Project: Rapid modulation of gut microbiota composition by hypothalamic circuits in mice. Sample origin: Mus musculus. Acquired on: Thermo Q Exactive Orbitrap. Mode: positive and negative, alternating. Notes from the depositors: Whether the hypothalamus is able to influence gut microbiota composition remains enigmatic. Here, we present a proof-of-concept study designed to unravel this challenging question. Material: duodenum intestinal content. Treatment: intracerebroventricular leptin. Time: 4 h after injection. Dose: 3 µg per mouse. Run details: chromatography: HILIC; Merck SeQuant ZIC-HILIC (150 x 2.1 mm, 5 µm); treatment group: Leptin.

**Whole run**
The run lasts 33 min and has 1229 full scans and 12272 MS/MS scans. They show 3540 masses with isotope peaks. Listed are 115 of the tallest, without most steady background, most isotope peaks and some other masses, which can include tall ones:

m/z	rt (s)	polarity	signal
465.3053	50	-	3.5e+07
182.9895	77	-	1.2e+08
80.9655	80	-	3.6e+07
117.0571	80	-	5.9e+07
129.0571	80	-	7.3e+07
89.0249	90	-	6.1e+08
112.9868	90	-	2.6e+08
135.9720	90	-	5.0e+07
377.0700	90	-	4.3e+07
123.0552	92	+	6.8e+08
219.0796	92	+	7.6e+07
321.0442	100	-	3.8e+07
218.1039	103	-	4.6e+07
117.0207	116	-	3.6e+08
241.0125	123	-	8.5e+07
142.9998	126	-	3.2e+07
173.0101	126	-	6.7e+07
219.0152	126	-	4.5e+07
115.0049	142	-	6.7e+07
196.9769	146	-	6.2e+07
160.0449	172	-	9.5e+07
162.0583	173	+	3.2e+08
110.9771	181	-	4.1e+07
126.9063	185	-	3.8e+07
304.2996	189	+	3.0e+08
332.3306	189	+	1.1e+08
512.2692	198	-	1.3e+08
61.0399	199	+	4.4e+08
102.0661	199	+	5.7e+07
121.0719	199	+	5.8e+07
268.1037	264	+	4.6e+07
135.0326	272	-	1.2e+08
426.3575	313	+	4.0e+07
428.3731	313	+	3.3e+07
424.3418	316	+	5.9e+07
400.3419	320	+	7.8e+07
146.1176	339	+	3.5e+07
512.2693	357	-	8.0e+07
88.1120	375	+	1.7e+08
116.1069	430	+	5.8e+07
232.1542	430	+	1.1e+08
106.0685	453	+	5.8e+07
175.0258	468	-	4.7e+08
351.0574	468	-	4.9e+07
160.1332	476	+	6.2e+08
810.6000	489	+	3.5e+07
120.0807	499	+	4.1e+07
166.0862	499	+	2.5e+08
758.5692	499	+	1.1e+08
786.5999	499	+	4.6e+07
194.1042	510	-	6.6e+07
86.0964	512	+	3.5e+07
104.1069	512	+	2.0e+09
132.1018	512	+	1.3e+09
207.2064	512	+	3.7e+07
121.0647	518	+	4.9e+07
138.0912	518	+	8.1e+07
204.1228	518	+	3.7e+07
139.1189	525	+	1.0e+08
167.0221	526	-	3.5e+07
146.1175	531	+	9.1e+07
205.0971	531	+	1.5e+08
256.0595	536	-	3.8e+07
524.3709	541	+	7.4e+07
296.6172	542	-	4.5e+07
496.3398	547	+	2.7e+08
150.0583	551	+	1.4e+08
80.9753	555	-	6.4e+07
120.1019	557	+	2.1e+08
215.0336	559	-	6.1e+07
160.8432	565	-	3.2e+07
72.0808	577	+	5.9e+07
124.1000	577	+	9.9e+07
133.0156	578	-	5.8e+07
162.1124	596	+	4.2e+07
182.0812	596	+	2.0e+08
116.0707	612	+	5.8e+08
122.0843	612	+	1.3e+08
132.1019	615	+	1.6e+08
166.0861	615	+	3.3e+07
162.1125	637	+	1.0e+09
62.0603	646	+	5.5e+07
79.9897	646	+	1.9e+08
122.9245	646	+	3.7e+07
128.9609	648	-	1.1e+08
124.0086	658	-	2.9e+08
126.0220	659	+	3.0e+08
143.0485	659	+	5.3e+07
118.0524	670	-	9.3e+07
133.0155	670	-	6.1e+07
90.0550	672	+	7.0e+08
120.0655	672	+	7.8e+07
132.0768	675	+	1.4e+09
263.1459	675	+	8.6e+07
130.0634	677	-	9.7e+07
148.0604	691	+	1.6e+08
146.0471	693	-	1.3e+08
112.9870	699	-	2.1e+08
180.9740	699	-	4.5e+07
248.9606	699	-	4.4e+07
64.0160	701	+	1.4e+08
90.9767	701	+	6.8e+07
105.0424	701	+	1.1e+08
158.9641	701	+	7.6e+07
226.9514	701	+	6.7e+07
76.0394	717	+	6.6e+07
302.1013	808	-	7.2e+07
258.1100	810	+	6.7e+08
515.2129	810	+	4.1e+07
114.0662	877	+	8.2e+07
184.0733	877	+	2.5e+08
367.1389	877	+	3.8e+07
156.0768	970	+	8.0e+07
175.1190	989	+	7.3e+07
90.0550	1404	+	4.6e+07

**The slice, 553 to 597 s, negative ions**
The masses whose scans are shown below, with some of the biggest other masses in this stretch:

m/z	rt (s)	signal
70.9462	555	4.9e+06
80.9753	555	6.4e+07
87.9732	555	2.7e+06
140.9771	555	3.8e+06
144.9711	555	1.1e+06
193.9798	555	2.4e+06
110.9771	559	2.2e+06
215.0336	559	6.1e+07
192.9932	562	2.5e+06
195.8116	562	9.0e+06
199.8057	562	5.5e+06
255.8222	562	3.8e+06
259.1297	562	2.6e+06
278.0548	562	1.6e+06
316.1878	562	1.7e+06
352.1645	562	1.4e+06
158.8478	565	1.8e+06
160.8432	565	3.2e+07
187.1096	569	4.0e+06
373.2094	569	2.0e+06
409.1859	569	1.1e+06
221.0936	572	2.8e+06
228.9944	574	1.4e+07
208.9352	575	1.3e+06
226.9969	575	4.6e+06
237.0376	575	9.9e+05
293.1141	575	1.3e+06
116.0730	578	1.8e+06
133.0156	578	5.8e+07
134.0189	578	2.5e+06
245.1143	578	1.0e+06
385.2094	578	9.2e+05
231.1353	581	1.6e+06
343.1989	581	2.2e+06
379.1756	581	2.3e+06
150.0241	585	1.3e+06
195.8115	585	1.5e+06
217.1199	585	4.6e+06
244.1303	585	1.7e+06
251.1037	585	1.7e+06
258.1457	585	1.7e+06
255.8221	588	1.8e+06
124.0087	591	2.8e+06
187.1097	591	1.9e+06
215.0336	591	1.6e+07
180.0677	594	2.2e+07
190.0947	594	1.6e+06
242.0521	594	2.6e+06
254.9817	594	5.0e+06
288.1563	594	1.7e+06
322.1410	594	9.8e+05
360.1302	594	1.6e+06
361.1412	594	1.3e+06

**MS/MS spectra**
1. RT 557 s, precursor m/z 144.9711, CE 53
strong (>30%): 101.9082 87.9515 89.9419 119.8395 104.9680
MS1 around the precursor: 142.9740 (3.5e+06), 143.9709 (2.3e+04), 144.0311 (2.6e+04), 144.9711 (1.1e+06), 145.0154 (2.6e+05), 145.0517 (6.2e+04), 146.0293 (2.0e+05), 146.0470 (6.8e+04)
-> Reads as inorganic or metal-containing ion.

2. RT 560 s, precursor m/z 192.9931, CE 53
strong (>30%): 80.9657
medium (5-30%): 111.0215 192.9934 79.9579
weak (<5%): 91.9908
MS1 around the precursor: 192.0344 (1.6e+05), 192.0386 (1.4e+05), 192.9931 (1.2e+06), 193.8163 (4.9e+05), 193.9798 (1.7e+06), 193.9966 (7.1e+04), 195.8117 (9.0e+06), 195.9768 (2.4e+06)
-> Reads as inorganic or metal-containing ion.

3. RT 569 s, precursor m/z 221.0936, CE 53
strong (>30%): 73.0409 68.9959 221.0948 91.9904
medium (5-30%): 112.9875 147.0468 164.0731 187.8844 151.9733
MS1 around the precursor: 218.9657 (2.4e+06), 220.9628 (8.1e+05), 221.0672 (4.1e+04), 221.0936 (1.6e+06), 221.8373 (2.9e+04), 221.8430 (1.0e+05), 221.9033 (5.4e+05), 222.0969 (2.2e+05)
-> Likely Glycyl-phenylalanine, NCC(=O)NC(Cc1ccccc1)C(=O)O or a close isomer (C11H14N2O3, [M-H]-).

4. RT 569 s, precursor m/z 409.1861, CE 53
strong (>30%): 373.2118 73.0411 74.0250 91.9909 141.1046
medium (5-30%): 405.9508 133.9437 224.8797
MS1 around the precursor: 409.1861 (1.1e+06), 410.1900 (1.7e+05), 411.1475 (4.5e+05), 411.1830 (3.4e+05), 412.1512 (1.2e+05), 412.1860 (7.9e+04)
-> Ion formula probably C16H30ClN4O6-. A better scan would help confirm this.

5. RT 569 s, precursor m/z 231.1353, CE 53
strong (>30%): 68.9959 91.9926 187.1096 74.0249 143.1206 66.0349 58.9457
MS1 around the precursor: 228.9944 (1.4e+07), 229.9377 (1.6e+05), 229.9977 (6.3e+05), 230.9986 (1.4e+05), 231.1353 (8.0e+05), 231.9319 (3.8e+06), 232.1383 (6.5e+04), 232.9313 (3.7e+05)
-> Ion C10H19N2O4-, likely [M-H]- of C10H20N2O4; structure open. Some main peaks are unassigned, so the spectrum may be mixed.

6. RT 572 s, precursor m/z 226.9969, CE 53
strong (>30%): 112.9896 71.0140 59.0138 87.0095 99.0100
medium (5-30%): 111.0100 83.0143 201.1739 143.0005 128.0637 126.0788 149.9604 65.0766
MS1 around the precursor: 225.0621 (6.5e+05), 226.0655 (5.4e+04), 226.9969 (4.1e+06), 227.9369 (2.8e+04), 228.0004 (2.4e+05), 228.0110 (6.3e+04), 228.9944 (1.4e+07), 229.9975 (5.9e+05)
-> Fragments with one fitting formula: 83.0143 C4H3O2-, 71.0140 C3H3O2-, 59.0138 C2H3O2-. No confident formula. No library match.

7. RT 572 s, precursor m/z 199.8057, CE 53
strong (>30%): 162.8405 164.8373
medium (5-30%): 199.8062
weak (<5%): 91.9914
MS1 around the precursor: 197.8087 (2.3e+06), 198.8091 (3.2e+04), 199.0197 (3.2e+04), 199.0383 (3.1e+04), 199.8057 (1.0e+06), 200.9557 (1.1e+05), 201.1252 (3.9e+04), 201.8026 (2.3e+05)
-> Reads as inorganic or metal-containing ion.

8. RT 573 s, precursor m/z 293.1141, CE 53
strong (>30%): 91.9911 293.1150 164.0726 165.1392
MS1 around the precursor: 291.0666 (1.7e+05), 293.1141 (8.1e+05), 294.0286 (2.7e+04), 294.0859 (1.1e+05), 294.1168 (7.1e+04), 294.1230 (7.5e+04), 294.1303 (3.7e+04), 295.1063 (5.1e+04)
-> Ion formula probably C14H17N2O5-.
Peaks:
293.1150 precursor
164.0726 C9H10NO2-
Chance of each structure for C14H18N2O5 [M-H]-:
Glutamylphenylalanine, NC(CCC(=O)NC(Cc1ccccc1)C(=O)O)C(=O)O (0.25)
other (0.75)

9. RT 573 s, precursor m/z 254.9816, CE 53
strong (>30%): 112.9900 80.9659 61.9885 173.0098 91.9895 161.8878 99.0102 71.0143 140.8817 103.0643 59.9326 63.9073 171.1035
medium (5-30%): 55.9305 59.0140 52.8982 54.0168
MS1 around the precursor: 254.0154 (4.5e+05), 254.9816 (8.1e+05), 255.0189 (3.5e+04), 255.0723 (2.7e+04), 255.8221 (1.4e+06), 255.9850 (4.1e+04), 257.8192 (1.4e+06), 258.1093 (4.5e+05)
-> Ion formula probably C6H7O9S-. A better scan would help confirm this.

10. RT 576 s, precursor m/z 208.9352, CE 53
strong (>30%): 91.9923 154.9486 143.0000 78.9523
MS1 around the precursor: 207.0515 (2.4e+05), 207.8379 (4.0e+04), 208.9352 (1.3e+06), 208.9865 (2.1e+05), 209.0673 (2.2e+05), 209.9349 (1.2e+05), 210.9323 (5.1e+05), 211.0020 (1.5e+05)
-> Reads as inorganic or metal-containing ion. A better scan would help confirm this.

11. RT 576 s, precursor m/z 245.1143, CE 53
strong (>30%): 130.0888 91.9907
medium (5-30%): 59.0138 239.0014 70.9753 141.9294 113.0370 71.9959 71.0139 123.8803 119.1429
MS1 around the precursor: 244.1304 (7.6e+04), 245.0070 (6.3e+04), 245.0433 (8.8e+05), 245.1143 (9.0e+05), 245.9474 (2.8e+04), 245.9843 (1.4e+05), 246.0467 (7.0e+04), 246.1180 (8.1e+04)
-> Composition C10H17N2O5-; not identified further. A better scan would help confirm this. The spectrum may be mixed.

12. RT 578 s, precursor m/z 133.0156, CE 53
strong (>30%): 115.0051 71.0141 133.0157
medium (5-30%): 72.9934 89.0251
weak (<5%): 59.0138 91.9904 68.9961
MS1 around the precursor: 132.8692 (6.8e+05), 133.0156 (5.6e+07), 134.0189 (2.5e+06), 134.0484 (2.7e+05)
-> Ion formula probably C5HN4O-. A better scan would help confirm this.

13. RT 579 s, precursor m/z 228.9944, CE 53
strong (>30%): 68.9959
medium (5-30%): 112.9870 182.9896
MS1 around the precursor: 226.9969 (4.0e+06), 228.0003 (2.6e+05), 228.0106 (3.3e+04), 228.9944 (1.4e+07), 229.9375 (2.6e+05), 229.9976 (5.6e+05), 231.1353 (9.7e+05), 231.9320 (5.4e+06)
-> Ion formula probably C4H3F6O4-.
Peaks:
182.9896 C3HF6O2- (CH2O2 lost)
68.9959 CF3-

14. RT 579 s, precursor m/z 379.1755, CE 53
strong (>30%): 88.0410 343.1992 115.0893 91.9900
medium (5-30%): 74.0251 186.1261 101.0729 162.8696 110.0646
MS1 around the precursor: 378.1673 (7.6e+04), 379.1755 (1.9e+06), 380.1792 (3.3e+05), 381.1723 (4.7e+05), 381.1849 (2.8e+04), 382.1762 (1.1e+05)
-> Ion C15H28ClN4O5-, likely [M+Cl]- of C15H28N4O5; structure open. Another ion of the same compound would help confirm this.
Peaks:
343.1992 C15H27N4O5- (HCl lost)
101.0729 C4H9N2O-
88.0410 C3H6NO2-
74.0251 C2H4NO2-

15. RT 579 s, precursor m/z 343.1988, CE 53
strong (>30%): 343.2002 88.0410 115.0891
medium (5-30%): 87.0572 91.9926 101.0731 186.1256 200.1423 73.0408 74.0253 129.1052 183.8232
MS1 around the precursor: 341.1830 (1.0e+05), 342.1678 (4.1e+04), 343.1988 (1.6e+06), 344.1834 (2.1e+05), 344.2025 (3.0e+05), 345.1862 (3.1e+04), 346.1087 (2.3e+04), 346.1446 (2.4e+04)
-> Elutes with scan 14, and the two masses fit one molecule, C15H28N4O5, as [M+Cl]- there and [M-H]- here. So this ion is probably C15H27N4O5-.
Peaks:
343.2002 precursor
186.1256 C8H16N3O2-
101.0731 C4H9N2O-
88.0410 C3H6NO2-
87.0572 C3H7N2O-
74.0253 C2H4NO2-
73.0408 C2H5N2O-
Chance of each structure for C15H28N4O5 [M-H]-:
CC(C)CC(N)C(=O)NC(C)C(=O)NC(C)C(=O)NC(C)C(=O)O (0.17)
other (0.83)

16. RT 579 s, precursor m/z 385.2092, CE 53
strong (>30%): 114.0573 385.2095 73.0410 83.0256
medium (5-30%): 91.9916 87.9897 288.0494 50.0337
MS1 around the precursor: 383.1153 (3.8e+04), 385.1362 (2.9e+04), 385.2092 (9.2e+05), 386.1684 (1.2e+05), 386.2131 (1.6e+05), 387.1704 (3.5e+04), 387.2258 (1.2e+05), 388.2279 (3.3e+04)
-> Composition C17H29N4O6-; not identified further. A better scan would help confirm this.

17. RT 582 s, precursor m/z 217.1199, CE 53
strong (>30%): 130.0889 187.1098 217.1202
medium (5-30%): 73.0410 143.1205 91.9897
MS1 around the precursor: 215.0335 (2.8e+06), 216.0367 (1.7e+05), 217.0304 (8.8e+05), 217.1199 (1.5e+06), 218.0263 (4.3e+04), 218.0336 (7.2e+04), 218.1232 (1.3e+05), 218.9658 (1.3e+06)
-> Composition C9H17N2O4-; not identified further.

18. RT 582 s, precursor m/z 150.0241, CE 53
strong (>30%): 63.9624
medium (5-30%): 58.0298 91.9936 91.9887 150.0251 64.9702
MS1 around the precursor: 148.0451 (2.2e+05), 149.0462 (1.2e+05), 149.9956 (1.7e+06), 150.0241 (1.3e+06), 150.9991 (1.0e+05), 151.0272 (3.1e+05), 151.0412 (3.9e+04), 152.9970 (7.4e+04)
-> Reads as inorganic or metal-containing ion. The spectrum may be mixed.

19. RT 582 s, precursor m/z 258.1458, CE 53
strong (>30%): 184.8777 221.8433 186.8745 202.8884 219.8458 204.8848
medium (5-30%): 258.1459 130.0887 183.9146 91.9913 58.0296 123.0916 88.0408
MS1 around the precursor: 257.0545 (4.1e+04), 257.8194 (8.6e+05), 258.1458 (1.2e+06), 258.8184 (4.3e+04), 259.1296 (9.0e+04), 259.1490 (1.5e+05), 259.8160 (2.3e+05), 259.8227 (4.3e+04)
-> Reads as inorganic or metal-containing ion.

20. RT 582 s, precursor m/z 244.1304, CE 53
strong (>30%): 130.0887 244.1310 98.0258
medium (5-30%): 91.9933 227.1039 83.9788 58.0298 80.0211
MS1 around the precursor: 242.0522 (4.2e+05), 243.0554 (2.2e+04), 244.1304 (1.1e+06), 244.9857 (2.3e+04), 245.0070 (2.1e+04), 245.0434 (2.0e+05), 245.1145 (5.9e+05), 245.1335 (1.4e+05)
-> Ion C10H18N3O4-, likely [M-H]- of C10H19N3O4; structure open.

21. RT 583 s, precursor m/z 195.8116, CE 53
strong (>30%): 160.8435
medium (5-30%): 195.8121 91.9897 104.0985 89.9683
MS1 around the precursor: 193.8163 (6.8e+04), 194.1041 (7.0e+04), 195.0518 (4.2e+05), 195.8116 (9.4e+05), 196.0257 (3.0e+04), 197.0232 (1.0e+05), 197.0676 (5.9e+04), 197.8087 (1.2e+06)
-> Reads as inorganic or metal-containing ion.

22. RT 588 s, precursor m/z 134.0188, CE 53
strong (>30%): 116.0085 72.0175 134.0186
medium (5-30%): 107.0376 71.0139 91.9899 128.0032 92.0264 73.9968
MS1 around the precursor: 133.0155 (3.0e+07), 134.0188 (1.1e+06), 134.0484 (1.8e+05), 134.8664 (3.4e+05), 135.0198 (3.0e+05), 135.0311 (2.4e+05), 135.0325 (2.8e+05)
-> Ion formula probably C5HN4O-. What was isolated is the M+1 isotope of that ion.

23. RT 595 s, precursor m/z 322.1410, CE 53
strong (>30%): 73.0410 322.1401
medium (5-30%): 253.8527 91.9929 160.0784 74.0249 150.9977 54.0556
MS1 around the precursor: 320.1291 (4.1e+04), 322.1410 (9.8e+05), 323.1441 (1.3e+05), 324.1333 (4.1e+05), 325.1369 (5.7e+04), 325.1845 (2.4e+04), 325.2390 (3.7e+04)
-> Fragments with one fitting formula: 74.0249 C2H4NO2-, 73.0410 C2H5N2O-. Often a marker: 74.0249 (glycinate); isomers are possible. Formula candidates: C15H20N3O5- 0.12. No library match.

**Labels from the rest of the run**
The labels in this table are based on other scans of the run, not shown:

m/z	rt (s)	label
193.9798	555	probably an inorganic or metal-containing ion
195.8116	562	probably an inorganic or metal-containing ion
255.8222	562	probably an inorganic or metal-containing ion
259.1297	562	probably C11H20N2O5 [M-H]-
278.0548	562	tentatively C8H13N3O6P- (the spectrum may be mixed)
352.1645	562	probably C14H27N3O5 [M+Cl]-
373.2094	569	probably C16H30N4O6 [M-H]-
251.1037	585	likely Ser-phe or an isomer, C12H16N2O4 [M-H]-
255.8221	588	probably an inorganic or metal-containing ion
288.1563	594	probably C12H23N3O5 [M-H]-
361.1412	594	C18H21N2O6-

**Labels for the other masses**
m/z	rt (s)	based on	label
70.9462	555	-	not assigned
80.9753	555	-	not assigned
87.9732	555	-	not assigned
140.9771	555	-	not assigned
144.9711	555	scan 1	probably an inorganic or metal-containing ion
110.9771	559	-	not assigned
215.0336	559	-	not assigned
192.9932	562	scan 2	probably an inorganic or metal-containing ion
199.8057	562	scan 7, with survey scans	probably an isotope peak of 197.8087
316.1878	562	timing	probably [M-H]- of the molecule that gives 352.1645 (C14H27N3O5)
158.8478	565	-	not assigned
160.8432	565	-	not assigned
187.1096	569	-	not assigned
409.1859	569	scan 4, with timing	probably [M+Cl]- of the molecule that gives 373.2094 (C16H30N4O6)
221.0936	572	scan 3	likely Glycyl-phenylalanine or an isomer, C11H14N2O3 [M-H]-
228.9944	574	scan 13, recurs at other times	tentatively C4H3F6O4- (perhaps background, or a peak's tail)
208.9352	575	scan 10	probably an inorganic or metal-containing ion
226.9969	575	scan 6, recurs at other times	not assigned (perhaps background, or a peak's tail)
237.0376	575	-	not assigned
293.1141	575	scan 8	tentatively C14H17N2O5-
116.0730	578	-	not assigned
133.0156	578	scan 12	tentatively C5HN4O-
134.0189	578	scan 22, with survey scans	probably an isotope peak of 133.0156
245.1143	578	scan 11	probably C10H17N2O5- (the spectrum may be mixed)
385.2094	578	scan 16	probably C17H29N4O6-
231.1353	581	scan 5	probably C10H20N2O4 [M-H]- (the spectrum may be mixed)
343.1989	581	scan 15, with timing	probably [M-H]- of the molecule that gives 379.1756 (C15H28N4O5)
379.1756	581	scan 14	probably C15H28N4O5 [M+Cl]-
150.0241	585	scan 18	probably an inorganic or metal-containing ion
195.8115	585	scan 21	probably an inorganic or metal-containing ion
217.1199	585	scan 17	probably C9H17N2O4-
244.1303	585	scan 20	probably C10H19N3O4 [M-H]-
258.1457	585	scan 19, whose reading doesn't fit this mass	not assigned
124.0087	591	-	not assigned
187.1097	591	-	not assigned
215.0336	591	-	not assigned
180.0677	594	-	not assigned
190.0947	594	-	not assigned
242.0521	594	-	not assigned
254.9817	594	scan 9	tentatively C6H7O9S-
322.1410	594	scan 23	not assigned
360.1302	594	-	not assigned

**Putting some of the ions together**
- At 562 s, 2 masses probably come from one molecule, C14H27N3O5: 352.1645 [M+Cl]- and 316.1878 [M-H]-.
- At 569 s, 2 masses probably come from one molecule, C16H30N4O6: 373.2094 [M-H]- and 409.1859 [M+Cl]-.
- At 581 s, 2 masses probably come from one molecule, C15H28N4O5: 379.1756 [M+Cl]- and 343.1989 [M-H]-.